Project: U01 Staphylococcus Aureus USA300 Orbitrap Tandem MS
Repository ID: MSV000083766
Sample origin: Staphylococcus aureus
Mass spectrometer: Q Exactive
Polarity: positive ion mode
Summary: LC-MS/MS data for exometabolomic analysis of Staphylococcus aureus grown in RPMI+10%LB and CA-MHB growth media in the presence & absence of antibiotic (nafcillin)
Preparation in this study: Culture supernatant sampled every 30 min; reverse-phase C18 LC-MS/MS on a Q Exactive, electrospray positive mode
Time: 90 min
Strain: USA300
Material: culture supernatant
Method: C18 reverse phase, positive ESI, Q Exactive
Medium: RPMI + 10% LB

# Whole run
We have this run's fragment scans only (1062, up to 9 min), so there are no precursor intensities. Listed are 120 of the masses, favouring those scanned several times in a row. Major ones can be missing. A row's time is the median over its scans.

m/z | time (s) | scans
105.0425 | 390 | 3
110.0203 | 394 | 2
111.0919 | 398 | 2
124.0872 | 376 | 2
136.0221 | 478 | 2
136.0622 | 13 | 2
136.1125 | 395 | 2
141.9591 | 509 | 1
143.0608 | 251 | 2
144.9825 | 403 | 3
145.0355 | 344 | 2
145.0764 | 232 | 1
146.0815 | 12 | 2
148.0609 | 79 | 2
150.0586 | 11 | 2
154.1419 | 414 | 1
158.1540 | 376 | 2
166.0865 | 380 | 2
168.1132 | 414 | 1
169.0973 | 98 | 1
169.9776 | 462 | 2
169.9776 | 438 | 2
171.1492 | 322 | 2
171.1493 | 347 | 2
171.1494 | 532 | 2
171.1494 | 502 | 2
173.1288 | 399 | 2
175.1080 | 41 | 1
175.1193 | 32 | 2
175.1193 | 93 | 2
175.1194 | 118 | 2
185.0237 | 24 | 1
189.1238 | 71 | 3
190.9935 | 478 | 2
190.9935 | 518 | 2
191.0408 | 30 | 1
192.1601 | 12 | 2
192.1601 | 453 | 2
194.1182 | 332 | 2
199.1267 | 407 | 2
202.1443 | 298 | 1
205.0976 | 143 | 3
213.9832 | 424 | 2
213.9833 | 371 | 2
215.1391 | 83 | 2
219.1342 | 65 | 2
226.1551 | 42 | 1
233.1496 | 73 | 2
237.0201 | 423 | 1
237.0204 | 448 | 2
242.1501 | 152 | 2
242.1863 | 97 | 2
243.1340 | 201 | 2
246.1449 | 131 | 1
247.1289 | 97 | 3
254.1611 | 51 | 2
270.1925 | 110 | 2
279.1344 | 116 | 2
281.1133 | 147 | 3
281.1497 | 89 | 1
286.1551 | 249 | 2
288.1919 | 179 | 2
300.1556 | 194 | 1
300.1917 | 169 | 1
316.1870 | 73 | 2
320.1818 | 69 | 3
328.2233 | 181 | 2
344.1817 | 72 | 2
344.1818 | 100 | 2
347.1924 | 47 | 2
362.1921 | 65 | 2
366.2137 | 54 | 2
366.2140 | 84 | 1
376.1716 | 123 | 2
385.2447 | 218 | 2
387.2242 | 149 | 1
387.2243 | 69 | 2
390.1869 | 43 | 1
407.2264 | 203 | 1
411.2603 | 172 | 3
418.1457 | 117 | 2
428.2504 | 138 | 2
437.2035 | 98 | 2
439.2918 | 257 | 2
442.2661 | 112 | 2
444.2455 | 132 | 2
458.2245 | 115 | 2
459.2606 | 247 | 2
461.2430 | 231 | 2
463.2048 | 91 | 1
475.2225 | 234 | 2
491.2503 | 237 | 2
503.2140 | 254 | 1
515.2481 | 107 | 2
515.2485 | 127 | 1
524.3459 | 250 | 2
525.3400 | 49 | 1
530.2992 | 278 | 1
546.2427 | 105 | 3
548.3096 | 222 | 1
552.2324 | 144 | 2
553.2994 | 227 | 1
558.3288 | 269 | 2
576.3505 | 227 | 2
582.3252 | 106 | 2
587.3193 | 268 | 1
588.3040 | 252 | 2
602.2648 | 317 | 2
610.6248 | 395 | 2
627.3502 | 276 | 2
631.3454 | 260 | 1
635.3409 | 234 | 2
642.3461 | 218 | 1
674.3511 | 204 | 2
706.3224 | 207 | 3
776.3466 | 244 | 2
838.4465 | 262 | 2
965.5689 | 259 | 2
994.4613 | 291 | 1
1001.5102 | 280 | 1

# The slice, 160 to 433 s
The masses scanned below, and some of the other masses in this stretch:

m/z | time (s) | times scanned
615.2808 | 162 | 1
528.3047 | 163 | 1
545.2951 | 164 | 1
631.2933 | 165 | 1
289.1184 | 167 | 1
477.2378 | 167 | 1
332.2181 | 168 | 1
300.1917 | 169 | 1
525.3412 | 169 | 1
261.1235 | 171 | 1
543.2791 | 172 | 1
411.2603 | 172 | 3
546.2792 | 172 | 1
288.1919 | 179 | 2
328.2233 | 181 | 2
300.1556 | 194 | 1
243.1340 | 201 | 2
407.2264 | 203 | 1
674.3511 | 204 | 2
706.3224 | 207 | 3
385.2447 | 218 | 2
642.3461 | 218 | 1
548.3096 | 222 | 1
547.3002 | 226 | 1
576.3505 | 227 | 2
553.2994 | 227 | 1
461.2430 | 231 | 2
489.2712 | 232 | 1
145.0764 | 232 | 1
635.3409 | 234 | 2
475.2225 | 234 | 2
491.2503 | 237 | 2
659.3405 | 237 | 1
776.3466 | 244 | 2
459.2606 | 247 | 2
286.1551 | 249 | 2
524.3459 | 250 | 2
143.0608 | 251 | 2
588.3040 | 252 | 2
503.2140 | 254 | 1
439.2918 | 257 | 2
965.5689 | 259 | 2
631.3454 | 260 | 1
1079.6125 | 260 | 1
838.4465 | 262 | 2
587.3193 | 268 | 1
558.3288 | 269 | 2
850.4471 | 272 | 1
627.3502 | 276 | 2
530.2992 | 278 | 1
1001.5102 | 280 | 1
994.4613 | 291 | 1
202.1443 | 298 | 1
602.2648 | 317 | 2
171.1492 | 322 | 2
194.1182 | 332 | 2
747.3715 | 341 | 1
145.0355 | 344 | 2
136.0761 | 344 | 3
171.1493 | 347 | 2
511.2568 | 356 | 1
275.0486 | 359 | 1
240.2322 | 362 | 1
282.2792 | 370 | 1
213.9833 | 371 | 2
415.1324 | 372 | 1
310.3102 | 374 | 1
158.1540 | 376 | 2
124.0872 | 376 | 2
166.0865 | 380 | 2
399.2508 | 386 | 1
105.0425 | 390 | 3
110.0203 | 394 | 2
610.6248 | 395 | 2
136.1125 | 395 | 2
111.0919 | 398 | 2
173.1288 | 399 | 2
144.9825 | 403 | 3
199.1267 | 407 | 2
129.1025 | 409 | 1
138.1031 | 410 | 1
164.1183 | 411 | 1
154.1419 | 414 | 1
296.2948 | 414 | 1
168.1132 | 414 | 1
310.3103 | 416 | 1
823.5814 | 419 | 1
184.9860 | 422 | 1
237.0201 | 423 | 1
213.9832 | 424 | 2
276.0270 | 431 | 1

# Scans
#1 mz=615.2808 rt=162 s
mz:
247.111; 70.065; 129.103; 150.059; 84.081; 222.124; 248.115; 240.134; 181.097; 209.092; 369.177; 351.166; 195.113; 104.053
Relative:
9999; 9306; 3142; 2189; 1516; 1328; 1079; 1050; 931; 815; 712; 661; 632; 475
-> C26H43N6O9S+; most likely C26H42N6O9S as [M+H]+. No structure assigned. Estimated probability 0.97. Class: Polypeptides.
Fragment ions: m/z 369.177 C16H25N4O6+; m/z 247.111 C10H19N2O3S+; m/z 240.134 C11H18N3O3+; m/z 222.124 C11H16N3O2+; m/z 209.092 C10H13N2O3+; m/z 195.113 C10H15N2O2+; m/z 181.097 C9H13N2O2+; m/z 150.059 C5H12NO2S+; m/z 129.103 C6H13N2O+; m/z 104.053 C4H10NS+; m/z 84.081 C5H10N+; m/z 70.065 C4H8N+
Ranked candidates for C26H42N6O9S [M+H]+: CSCCC(NC(=O)C1CCCN1C(=O)C(CCC(=O)O)NC(=O)C(CCCCN)NC(=O)C1CCC(=O)N1)C(=O)O (in silico) 0.21; none of these 0.79

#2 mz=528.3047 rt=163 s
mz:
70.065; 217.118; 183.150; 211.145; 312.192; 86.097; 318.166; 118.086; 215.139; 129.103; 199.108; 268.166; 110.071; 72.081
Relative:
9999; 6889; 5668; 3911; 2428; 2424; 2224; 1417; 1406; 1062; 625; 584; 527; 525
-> C24H42N5O8+; most likely C24H41N5O8 as [M+H]+. No structure assigned. Estimated probability 0.95. Class: Polypeptides.
Fragment ions: m/z 318.166 C13H24N3O6+; m/z 312.192 C15H26N3O4+; m/z 268.166 C13H22N3O3+; m/z 217.118 C9H17N2O4+; m/z 215.139 C10H19N2O3+; m/z 211.145 C11H19N2O2+; m/z 199.108 C9H15N2O3+; m/z 183.150 C10H19N2O+; m/z 129.103 C6H13N2O+; m/z 118.086 C5H12NO2+; m/z 110.071 C5H8N3+; m/z 86.097 C5H12N+; m/z 72.081 C4H10N+; m/z 70.065 C4H8N+
Ranked candidates for C24H41N5O8 [M+H]+: CCC(C)C(NC(=O)C1CCCN1)C(=O)NC(C(=O)N1CCCC1C(=O)NC(C(=O)O)C(C)O)C(C)O (in silico) 0.07; CC(C)CC(NC(=O)C1CCCN1)C(=O)NC(C(=O)N1CCCC1C(=O)NC(C(=O)O)C(C)O)C(C)O (in silico) 0.03; none of these 0.90

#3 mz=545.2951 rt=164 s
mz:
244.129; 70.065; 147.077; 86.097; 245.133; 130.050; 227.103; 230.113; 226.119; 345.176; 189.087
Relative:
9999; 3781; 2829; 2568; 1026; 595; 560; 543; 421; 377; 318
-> C23H41N6O9+; most likely C23H40N6O9 as [M+H]+. No structure assigned. Estimated probability 0.97. Class: Polypeptides.
Fragment ions: m/z 244.129 C10H18N3O4+; m/z 230.113 C9H16N3O4+; m/z 227.103 C10H15N2O4+; m/z 226.119 C10H16N3O3+; m/z 147.077 C5H11N2O3+; m/z 130.050 C5H8NO3+; m/z 86.097 C5H12N+; m/z 70.065 C4H8N+

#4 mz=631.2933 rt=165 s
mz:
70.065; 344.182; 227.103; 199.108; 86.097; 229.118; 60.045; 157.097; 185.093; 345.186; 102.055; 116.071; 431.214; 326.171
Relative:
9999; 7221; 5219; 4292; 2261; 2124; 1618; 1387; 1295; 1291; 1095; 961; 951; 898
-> C26H43N6O12+; most likely C26H42N6O12 as [M+H]+. No structure assigned. Estimated probability 0.95. Class: Polypeptides.
Fragment ions: m/z 344.182 C15H26N3O6+; m/z 326.171 C15H24N3O5+; m/z 229.118 C10H17N2O4+; m/z 227.103 C10H15N2O4+; m/z 199.108 C9H15N2O3+; m/z 185.093 C8H13N2O3+; m/z 157.097 C7H13N2O2+; m/z 116.071 C5H10NO2+; m/z 102.055 C4H8NO2+; m/z 86.097 C5H12N+; m/z 70.065 C4H8N+; m/z 60.045 C2H6NO+

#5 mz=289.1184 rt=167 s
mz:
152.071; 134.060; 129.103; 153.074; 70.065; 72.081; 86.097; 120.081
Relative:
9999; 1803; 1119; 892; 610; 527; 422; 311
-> Ion C15H17N2O4+; neutral C15H16N2O4, RDBE 9; structure open.
Fragment ions: m/z 152.071 C8H10NO2+; m/z 134.060 C8H8NO+; m/z 86.097 C5H12N+; m/z 72.081 C4H10N+; m/z 70.065 C4H8N+

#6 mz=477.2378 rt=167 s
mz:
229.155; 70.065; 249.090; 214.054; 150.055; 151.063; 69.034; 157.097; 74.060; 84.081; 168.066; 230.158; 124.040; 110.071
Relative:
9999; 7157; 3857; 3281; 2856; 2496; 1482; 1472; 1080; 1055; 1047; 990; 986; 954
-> The ion is C20H37N4O7S+. Estimated probability 0.97. Class: Polypeptides.
Fragment ions: m/z 249.090 C9H17N2O4S+; m/z 229.155 C11H21N2O3+; m/z 214.054 C9H12NO3S+; m/z 168.066 C8H10NO3+; m/z 157.097 C7H13N2O2+; m/z 151.063 C8H9NO2+•; m/z 150.055 C8H8NO2+; m/z 124.040 C6H6NO2+; m/z 110.071 C5H8N3+; m/z 84.081 C5H10N+; m/z 74.060 C3H8NO+; m/z 70.065 C4H8N+; m/z 69.034 C4H5O+

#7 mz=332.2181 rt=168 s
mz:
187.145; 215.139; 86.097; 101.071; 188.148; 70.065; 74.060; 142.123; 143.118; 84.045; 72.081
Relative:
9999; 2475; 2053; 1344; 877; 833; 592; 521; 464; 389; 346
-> C15H30N3O5+; most likely C15H29N3O5 as [M+H]+. No structure assigned. Estimated probability 1.00. Class: Carboxylic acids and derivatives.
Fragment ions: m/z 215.139 C10H19N2O3+; m/z 187.145 C9H19N2O2+; m/z 143.118 C7H15N2O+; m/z 142.123 C8H16NO+; m/z 101.071 C4H9N2O+; m/z 86.097 C5H12N+; m/z 74.060 C3H8NO+; m/z 70.065 C4H8N+
Ranked candidates for C15H29N3O5 [M+H]+: Thr-Leu-Val, CC(C)CC(NC(=O)C(N)C(C)O)C(=O)NC(C(=O)O)C(C)C 0.16; Thr-Ile-Val, CCC(C)C(NC(=O)C(N)C(C)O)C(=O)NC(C(=O)O)C(C)C 0.11; none of these 0.73

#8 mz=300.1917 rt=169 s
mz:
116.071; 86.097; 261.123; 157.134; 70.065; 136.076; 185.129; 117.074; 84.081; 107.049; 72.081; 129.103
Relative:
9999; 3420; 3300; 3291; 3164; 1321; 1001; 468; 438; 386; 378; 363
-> C14H26N3O4+; most likely C14H25N3O4 as [M+H]+. No structure assigned. Estimated probability 0.99. Class: Carboxylic acids and derivatives.
Fragment ions: m/z 185.129 C9H17N2O2+; m/z 157.134 C8H17N2O+; m/z 136.076 C8H10NO+; m/z 116.071 C5H10NO2+; m/z 86.097 C5H12N+; m/z 84.081 C5H10N+; m/z 70.065 C4H8N+

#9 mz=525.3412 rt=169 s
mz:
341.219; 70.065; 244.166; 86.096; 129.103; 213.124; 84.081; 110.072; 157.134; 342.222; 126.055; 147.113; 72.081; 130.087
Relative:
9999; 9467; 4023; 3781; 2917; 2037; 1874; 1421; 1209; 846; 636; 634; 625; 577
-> C25H45N6O6+; most likely C25H44N6O6 as [M+H]+. No structure assigned. Estimated probability 0.97. Class: Polypeptides.
Fragment ions: m/z 341.219 C16H29N4O4+; m/z 244.166 C11H22N3O3+; m/z 213.124 C10H17N2O3+; m/z 157.134 C8H17N2O+; m/z 147.113 C6H15N2O2+; m/z 130.087 C6H12NO2+; m/z 129.103 C6H13N2O+; m/z 126.055 C6H8NO2+; m/z 110.072 C5H8N3+; m/z 86.096 C5H12N+; m/z 84.081 C5H10N+; m/z 72.081 C4H10N+; m/z 70.065 C4H8N+
Ranked candidates for C25H44N6O6 [M+H]+: CCC(C)C(NC(=O)C(C)N)C(=O)N1CCCC1C(=O)N1CCCC1C(=O)NC(CCCCN)C(=O)O (in silico) 0.15; CC(C)CC(NC(=O)C(C)N)C(=O)N1CCCC1C(=O)N1CCCC1C(=O)NC(CCCCN)C(=O)O (in silico) 0.09; none of these 0.76

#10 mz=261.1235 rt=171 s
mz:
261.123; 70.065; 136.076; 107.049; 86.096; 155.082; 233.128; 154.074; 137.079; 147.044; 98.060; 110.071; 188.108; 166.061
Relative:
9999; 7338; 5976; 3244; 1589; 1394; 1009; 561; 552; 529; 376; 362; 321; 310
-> Neutral formula C14H16N2O3 ([M+H]+); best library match cyclo(tyrosyl-prolyl), SMILES O=C1C(Cc2ccc(O)cc2)N=C(O)C2CCCN12. Belongs to Organic acids and derivatives > Carboxylic acids and derivatives.
Fragment ions: m/z 261.123 C14H17N2O3+ precursor; m/z 233.128 C13H17N2O2+ (loss of CO); m/z 188.108 C12H14NO+ (loss of C2H3NO2); m/z 155.082 C7H11N2O2+ from *C1N=C(O)C2CCCN2C1=O; m/z 147.044 C9H7O2+; m/z 136.076 C8H10NO+ tyrosine immonium; m/z 107.049 C7H7O+ hydroxybenzyl; m/z 98.060 C5H8NO+; m/z 70.065 C4H8N+ pyrrolinium (proline/pyrrolidine immonium)

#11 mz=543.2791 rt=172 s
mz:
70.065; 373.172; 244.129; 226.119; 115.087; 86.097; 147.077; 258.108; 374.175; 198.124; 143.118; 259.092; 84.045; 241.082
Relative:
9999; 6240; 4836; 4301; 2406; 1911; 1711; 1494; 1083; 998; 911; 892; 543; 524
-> C23H39N6O9+; most likely C23H38N6O9 as [M+H]+. No structure assigned. Estimated probability 0.98.
Fragment ions: m/z 373.172 C15H25N4O7+; m/z 259.092 C10H15N2O6+; m/z 258.108 C10H16N3O5+; m/z 244.129 C10H18N3O4+; m/z 241.082 C10H13N2O5+; m/z 226.119 C10H16N3O3+; m/z 198.124 C9H16N3O2+; m/z 147.077 C5H11N2O3+; m/z 143.118 C7H15N2O+; m/z 115.087 C5H11N2O+; m/z 86.097 C5H12N+; m/z 84.045 C4H6NO+; m/z 70.065 C4H8N+
Ranked candidates for C23H38N6O9 [M+H]+: CCC(C)C(NC(=O)CN)C(=O)N1CCCC1C(=O)NC(CCC(N)=O)C(=O)NC(CCC(=O)O)C(=O)O (in silico) 0.10; CC(C)CC(NC(=O)CN)C(=O)N1CCCC1C(=O)NC(CCC(N)=O)C(=O)NC(CCC(=O)O)C(=O)O (in silico) 0.07; none of these 0.83

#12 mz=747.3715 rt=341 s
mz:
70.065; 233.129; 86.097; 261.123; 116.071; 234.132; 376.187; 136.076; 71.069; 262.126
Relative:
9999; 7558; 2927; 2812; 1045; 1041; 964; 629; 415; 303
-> The ion is C39H51N6O9+. Estimated probability 0.98. Class: Polypeptides.
Fragment ions: m/z 376.187 C19H26N3O5+; m/z 261.123 C14H17N2O3+; m/z 233.129 C13H17N2O2+; m/z 136.076 C8H10NO+; m/z 116.071 C5H10NO2+; m/z 86.097 C5H12N+; m/z 70.065 C4H8N+

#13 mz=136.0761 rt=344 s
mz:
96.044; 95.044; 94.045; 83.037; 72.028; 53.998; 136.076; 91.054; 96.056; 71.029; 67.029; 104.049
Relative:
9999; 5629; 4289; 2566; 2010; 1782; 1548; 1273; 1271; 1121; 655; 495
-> The ion is C8H10NO+. Estimated probability 0.96.
Fragment ions: m/z 136.076 C8H10NO+ precursor; m/z 104.049 C7H6N+ (loss of CH4O); m/z 96.044 C5H6NO+ (loss of C3H4); m/z 91.054 C7H7+ (loss of CH3NO); m/z 53.998 C2NO+ (loss of C6H10)

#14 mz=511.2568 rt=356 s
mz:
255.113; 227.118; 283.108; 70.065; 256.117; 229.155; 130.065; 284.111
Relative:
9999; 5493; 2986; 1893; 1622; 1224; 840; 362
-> C27H35N4O6+; most likely C27H34N4O6 as [M+H]+. No structure assigned. Estimated probability 0.96.
Fragment ions: m/z 283.108 C16H15N2O3+; m/z 255.113 C15H15N2O2+; m/z 229.155 C11H21N2O3+; m/z 227.118 C14H15N2O+; m/z 130.065 C9H8N+; m/z 70.065 C4H8N+

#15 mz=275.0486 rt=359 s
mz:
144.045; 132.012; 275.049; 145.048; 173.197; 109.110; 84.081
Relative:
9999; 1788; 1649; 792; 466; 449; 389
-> C13H11N2O3S+; most likely C13H10N2O3S as [M+H]+. No structure assigned. Estimated probability 0.97.
Fragment ions: m/z 275.049 C13H11N2O3S+ precursor; m/z 144.045 C9H6NO+; m/z 132.012 C4H6NO2S+
Ranked candidates for C13H10N2O3S [M+H]+: Indolokine A4, O=C(C1=NC(C(=O)O)CS1)c1c[nH]c2ccccc12 0.49; none of these 0.51

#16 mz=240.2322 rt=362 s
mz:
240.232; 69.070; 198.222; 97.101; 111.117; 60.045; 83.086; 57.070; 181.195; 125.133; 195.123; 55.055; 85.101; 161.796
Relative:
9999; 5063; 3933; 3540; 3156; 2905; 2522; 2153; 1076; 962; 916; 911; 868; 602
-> The ion is C15H30NO+. Estimated probability 1.00.
Fragment ions: m/z 240.232 C15H30NO+ precursor; m/z 198.222 C13H28N+ (loss of C2H2O); m/z 181.195 C13H25+ (loss of C2H5NO); m/z 125.133 C9H17+; m/z 111.117 C8H15+; m/z 97.101 C7H13+; m/z 85.101 C6H13+; m/z 83.086 C6H11+; m/z 69.070 C5H9+; m/z 60.045 C2H6NO+; m/z 57.070 C4H9+; m/z 55.055 C4H7+

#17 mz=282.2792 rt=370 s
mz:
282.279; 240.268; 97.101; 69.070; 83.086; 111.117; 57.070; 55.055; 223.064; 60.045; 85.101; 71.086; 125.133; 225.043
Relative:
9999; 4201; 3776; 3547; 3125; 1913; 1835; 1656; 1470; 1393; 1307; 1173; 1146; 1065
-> The ion is C18H36NO+. Estimated probability 1.00.
Fragment ions: m/z 282.279 C18H36NO+ precursor; m/z 240.268 C16H34N+ (loss of C2H2O); m/z 125.133 C9H17+; m/z 111.117 C8H15+; m/z 97.101 C7H13+; m/z 85.101 C6H13+; m/z 83.086 C6H11+; m/z 71.086 C5H11+; m/z 69.070 C5H9+; m/z 60.045 C2H6NO+; m/z 57.070 C4H9+; m/z 55.055 C4H7+
Ranked candidates: N-[(E)-hexadec-2-enyl]acetamide, CCCCCCCCCCCCCC=CCNC(C)=O as [M+H]+ 0.44; N-[(2S,3R)-3-hydroxyhexadecan-2-yl]acetamide, CCCCCCCCCCCCCC(O)C(C)NC(C)=O as [M+H-H2O]+ 0.08; none of these 0.48

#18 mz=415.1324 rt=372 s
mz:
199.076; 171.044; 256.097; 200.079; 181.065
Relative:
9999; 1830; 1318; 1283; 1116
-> [M+H]+ of C21H22N2O5S: nafcillin, CCOc1ccc2ccccc2c1C(O)=NC1C(=O)N2C1SC(C)(C)C2C(=O)O. Estimated probability 0.95. Class: Carboxylic acids and derivatives.
Fragment ions: m/z 256.097 C15H14NO3+; m/z 199.076 C13H11O2+
Ranked candidates for C21H22N2O5S [M+H]+: nafcillin, CCOc1ccc2ccccc2c1C(O)=NC1C(=O)N2C1SC(C)(C)C2C(=O)O 0.95; none of these 0.05

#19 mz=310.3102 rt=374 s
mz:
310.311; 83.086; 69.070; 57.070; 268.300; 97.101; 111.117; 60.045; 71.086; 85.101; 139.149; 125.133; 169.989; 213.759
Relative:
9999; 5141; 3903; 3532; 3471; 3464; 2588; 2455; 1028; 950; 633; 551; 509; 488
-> The ion is C20H40NO+. Estimated probability 1.00.
Fragment ions: m/z 310.311 C20H40NO+ precursor; m/z 268.300 C18H38N+ (loss of C2H2O); m/z 139.149 C10H19+; m/z 125.133 C9H17+; m/z 111.117 C8H15+; m/z 97.101 C7H13+; m/z 85.101 C6H13+; m/z 83.086 C6H11+; m/z 71.086 C5H11+; m/z 69.070 C5H9+; m/z 60.045 C2H6NO+; m/z 57.070 C4H9+

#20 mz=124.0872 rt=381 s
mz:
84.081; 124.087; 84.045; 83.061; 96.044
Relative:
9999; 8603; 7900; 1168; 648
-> C6H10N3+; most likely C6H9N3 as [M+H]+. No structure assigned. Estimated probability 0.98.
Fragment ions: m/z 124.087 C6H10N3+ precursor; m/z 84.081 C5H10N+ (loss of CN2); m/z 83.061 C4H7N2+ (loss of C2H3N)
Ranked candidates for C6H9N3 [M+H]+: 2-amino-4,6-dimethylpyrimidine, Cc1cc(C)nc(N)n1 0.44; 2,5-dimethylpyrimidin-4-amine, Cc1ncc(C)c(N)n1 0.07; none of these 0.49

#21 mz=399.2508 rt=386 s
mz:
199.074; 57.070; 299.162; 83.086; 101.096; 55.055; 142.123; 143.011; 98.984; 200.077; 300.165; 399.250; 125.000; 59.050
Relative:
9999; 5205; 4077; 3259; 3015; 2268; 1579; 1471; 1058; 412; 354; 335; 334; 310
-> [M+H]+ of C18H39O7P: Tri(butoxyethyl)phosphate, CCCCOCCOP(=O)(OCCOCCCC)OCCOCCCC. Estimated probability 0.96. Class: Organic phosphoric acids and derivatives.
Fragment ions: m/z 399.250 C18H40O7P+ precursor; m/z 299.162 C12H28O6P+ from *OP(=O)(OCCOCCCC)OCCOCCCC; m/z 199.074 C6H16O5P+; m/z 143.011 C2H8O5P+; m/z 101.096 C6H13O+ from *CCOCCCC; m/z 98.984 H4O4P+; m/z 83.086 C6H11+; m/z 57.070 C4H9+ from *CCCC; m/z 55.055 C4H7+
Ranked candidates for C18H39O7P [M+H]+: Tri(butoxyethyl)phosphate, CCCCOCCOP(=O)(OCCOCCCC)OCCOCCCC 0.96; none of these 0.04

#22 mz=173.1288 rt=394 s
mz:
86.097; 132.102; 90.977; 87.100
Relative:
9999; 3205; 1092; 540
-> The ion is C8H17N2O2+. Estimated probability 0.99. Class: Carboxylic acids and derivatives.
Fragment ions: m/z 132.102 C6H14NO2+ (loss of C2H3N); m/z 86.097 C5H12N+ (loss of C3H5NO2)

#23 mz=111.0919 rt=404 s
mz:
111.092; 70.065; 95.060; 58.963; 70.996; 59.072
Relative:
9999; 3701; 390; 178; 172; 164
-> The ion is C6H11N2+. Estimated probability 0.99.
Fragment ions: m/z 111.092 C6H11N2+ precursor; m/z 95.060 C5H7N2+ (loss of CH4); m/z 70.065 C4H8N+ (loss of C2H3N)

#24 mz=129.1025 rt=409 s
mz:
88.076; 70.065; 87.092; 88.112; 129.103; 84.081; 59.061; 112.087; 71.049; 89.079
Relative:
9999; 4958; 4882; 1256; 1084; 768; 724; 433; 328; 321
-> The ion is C6H13N2O+. Estimated probability 1.00.
Fragment ions: m/z 129.103 C6H13N2O+ precursor; m/z 88.076 C4H10NO+ (loss of C2H3N); m/z 87.092 C4H11N2+ (loss of C2H2O); m/z 84.081 C5H10N+ (loss of CH3NO); m/z 70.065 C4H8N+ (loss of C2H5NO); m/z 59.061 C2H7N2+ (loss of C4H6O)

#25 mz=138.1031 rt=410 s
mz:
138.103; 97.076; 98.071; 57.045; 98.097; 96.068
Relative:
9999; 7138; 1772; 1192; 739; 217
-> The ion is C7H12N3+. Estimated probability 0.99.
Fragment ions: m/z 138.103 C7H12N3+ precursor; m/z 98.097 C6H12N+ (loss of CN2); m/z 98.071 C4H8N3+ (loss of C3H4); m/z 97.076 C5H9N2+ (loss of C2H3N); m/z 57.045 C2H5N2+ (loss of C5H7N)

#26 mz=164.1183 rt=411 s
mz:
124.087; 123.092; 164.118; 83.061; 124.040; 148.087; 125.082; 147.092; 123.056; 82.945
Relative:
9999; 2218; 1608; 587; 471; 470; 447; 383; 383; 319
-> C9H14N3+; most likely C9H13N3 as [M+H]+. No structure assigned. Estimated probability 0.89.
Fragment ions: m/z 164.118 C9H14N3+ precursor; m/z 148.087 C8H10N3+ (loss of CH4); m/z 124.087 C6H10N3+ (loss of C3H4); m/z 123.092 C7H11N2+ (loss of C2H3N); m/z 83.061 C4H7N2+ (loss of C5H7N)

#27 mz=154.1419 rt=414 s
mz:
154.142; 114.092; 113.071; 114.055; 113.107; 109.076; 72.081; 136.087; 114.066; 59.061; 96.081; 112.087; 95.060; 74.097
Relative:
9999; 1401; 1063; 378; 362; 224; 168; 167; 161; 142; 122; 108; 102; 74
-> No annotation.

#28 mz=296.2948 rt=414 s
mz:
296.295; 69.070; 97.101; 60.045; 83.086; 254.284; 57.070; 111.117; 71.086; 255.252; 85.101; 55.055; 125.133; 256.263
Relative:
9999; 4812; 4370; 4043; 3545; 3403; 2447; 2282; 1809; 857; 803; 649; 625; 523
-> The ion is C19H38NO+. Estimated probability 1.00.
Fragment ions: m/z 296.295 C19H38NO+ precursor; m/z 256.263 C16H34NO+ (loss of C3H4); m/z 254.284 C17H36N+ (loss of C2H2O); m/z 125.133 C9H17+; m/z 111.117 C8H15+; m/z 97.101 C7H13+; m/z 85.101 C6H13+; m/z 83.086 C6H11+; m/z 71.086 C5H11+; m/z 69.070 C5H9+; m/z 60.045 C2H6NO+; m/z 57.070 C4H9+; m/z 55.055 C4H7+

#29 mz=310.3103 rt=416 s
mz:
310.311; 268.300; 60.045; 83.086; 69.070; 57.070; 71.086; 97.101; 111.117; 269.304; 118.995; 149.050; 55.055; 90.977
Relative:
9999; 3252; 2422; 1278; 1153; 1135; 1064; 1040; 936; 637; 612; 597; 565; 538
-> The ion is C20H40NO+. Estimated probability 1.00.
Fragment ions: m/z 310.311 C20H40NO+ precursor; m/z 268.300 C18H38N+ (loss of C2H2O); m/z 111.117 C8H15+; m/z 97.101 C7H13+; m/z 83.086 C6H11+; m/z 71.086 C5H11+; m/z 69.070 C5H9+; m/z 60.045 C2H6NO+; m/z 57.070 C4H9+; m/z 55.055 C4H7+

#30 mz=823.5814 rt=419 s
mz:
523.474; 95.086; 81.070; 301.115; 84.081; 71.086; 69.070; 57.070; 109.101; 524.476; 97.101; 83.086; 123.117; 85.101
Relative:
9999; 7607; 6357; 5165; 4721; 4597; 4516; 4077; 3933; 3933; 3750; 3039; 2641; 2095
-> Tentatively CCCCCCCCCCCCCCC(=O)OCC(COP(=O)(O)OCC(O)COC(=O)C(N)CCCCN)OC(=O)CCCCCCCCCCCCCC or a related isomer (C42H83N2O11P, [M+H]+). Estimated probability 0.51. Class: Glycerophospholipids.
Fragment ions: m/z 523.474 C33H63O4+; m/z 123.117 C9H15+; m/z 109.101 C8H13+; m/z 97.101 C7H13+; m/z 95.086 C7H11+; m/z 85.101 C6H13+; m/z 84.081 C5H10N+; m/z 83.086 C6H11+; m/z 81.070 C6H9+; m/z 71.086 C5H11+; m/z 69.070 C5H9+; m/z 57.070 C4H9+
Ranked candidates for C42H83N2O11P [M+H]+: CCCCCCCCCCCCCCC(=O)OCC(COP(=O)(O)OCC(O)COC(=O)C(N)CCCCN)OC(=O)CCCCCCCCCCCCCC 0.21; CC(C)CCCCCCCCCCCC(=O)OCC(COP(=O)(O)OCC(O)COC(=O)C(N)CCCCN)OC(=O)CCCCCCCCCCCC(C)C (in silico) 0.06; none of these 0.73

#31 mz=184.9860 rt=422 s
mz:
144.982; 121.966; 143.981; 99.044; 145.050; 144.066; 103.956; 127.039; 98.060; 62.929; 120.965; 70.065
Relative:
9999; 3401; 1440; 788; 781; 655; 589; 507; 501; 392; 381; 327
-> Likely inorganic or metal-containing ion. Estimated probability 0.80.

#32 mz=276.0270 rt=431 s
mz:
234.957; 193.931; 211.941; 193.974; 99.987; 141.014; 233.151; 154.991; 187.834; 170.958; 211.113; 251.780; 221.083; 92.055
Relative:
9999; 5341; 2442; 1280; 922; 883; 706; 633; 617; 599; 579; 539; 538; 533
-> Likely inorganic or metal-containing ion. Estimated probability 0.65.

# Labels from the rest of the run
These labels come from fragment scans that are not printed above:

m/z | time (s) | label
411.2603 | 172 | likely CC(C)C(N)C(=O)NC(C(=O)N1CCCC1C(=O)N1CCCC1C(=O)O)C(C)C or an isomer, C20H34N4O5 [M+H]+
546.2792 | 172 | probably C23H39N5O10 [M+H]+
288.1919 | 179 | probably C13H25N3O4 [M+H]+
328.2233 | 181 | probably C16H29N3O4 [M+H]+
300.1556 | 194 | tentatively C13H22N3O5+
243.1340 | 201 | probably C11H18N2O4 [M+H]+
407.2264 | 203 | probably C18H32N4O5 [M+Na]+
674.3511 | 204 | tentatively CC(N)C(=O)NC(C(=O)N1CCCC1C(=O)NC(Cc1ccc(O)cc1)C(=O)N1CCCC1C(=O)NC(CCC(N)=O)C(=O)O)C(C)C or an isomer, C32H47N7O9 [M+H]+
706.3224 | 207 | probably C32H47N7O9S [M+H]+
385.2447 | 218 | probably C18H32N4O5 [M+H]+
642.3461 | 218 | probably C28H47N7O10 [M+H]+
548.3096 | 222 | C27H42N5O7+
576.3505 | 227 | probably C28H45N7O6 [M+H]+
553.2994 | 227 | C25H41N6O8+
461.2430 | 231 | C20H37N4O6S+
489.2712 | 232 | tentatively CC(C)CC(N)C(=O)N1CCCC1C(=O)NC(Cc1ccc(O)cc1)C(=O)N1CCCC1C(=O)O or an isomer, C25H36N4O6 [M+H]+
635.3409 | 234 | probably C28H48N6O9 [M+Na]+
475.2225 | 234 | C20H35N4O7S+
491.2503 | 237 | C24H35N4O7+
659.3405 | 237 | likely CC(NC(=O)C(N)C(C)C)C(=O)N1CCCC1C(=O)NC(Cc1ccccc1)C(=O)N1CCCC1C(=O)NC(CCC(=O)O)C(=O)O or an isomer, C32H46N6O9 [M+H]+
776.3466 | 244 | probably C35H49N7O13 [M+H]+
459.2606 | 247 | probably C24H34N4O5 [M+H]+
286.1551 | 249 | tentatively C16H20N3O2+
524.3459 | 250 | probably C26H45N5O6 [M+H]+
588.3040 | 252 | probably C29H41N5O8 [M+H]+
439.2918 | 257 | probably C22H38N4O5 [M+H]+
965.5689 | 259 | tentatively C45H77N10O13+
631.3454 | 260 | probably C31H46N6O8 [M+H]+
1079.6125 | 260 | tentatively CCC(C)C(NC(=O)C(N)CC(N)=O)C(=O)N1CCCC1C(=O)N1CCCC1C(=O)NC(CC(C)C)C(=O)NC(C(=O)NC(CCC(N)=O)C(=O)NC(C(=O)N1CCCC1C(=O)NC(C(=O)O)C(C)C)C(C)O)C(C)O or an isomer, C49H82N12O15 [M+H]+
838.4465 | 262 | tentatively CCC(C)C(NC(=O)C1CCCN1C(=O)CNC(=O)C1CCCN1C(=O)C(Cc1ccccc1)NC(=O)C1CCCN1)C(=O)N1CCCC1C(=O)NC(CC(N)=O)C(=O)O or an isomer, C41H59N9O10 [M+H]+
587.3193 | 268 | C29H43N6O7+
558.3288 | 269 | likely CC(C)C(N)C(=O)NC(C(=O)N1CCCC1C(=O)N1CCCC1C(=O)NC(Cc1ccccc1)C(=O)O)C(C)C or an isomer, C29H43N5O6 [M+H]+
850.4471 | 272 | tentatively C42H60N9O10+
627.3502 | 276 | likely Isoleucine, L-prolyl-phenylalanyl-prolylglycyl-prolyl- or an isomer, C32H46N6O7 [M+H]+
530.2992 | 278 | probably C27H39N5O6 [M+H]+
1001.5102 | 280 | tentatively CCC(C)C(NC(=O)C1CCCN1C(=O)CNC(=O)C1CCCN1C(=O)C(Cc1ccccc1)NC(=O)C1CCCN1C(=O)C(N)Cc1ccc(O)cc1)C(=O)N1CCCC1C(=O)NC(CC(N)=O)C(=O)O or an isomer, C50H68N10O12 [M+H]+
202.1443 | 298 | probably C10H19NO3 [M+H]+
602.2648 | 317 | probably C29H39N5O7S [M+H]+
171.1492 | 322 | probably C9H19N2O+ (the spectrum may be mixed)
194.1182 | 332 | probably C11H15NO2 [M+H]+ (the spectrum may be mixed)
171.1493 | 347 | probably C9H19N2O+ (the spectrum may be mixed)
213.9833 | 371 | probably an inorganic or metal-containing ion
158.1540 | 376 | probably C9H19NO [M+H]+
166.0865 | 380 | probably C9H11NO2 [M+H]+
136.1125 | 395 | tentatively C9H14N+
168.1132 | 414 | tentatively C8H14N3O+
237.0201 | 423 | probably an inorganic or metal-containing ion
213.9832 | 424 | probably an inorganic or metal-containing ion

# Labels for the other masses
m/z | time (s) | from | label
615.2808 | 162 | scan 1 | probably C26H42N6O9S [M+H]+
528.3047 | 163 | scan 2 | probably C24H41N5O8 [M+H]+
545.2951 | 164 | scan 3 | probably C23H40N6O9 [M+H]+
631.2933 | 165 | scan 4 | probably C26H42N6O12 [M+H]+
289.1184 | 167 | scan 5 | C15H17N2O4+
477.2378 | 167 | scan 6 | C20H37N4O7S+
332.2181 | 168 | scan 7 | probably C15H29N3O5 [M+H]+
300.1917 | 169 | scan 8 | probably C14H25N3O4 [M+H]+
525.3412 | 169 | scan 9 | probably C25H44N6O6 [M+H]+
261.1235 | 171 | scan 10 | putatively cyclo(tyrosyl-prolyl), C14H16N2O3 [M+H]+
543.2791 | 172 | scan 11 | probably C23H38N6O9 [M+H]+
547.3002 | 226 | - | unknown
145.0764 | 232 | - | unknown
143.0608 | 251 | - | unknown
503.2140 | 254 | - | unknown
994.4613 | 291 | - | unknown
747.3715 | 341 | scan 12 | C39H51N6O9+
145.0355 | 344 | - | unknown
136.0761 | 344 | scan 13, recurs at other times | C8H10NO+ (perhaps background, or a peak's tail)
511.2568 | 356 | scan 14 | probably C27H34N4O6 [M+H]+
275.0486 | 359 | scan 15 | probably C13H10N2O3S [M+H]+
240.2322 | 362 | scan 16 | C15H30NO+
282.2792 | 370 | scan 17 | C18H36NO+
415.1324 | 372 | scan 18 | nafcillin, C21H22N2O5S [M+H]+
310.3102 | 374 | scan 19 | C20H40NO+
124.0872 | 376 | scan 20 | probably C6H9N3 [M+H]+
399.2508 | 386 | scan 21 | Tri(butoxyethyl)phosphate, C18H39O7P [M+H]+, usually a lab contaminant
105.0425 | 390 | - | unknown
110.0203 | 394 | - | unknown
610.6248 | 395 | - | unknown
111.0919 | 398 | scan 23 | C6H11N2+
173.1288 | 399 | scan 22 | C8H17N2O2+
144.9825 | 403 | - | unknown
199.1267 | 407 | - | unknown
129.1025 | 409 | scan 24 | C6H13N2O+
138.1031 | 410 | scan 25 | C7H12N3+
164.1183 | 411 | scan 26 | probably C9H13N3 [M+H]+
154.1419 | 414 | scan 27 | unknown
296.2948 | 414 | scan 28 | C19H38NO+
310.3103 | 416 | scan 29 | C20H40NO+
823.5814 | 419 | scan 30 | tentatively CCCCCCCCCCCCCCC(=O)OCC(COP(=O)(O)OCC(O)COC(=O)C(N)CCCCN)OC(=O)CCCCCCCCCCCCCC or an isomer, C42H83N2O11P [M+H]+
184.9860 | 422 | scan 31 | probably an inorganic or metal-containing ion
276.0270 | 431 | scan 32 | probably an inorganic or metal-containing ion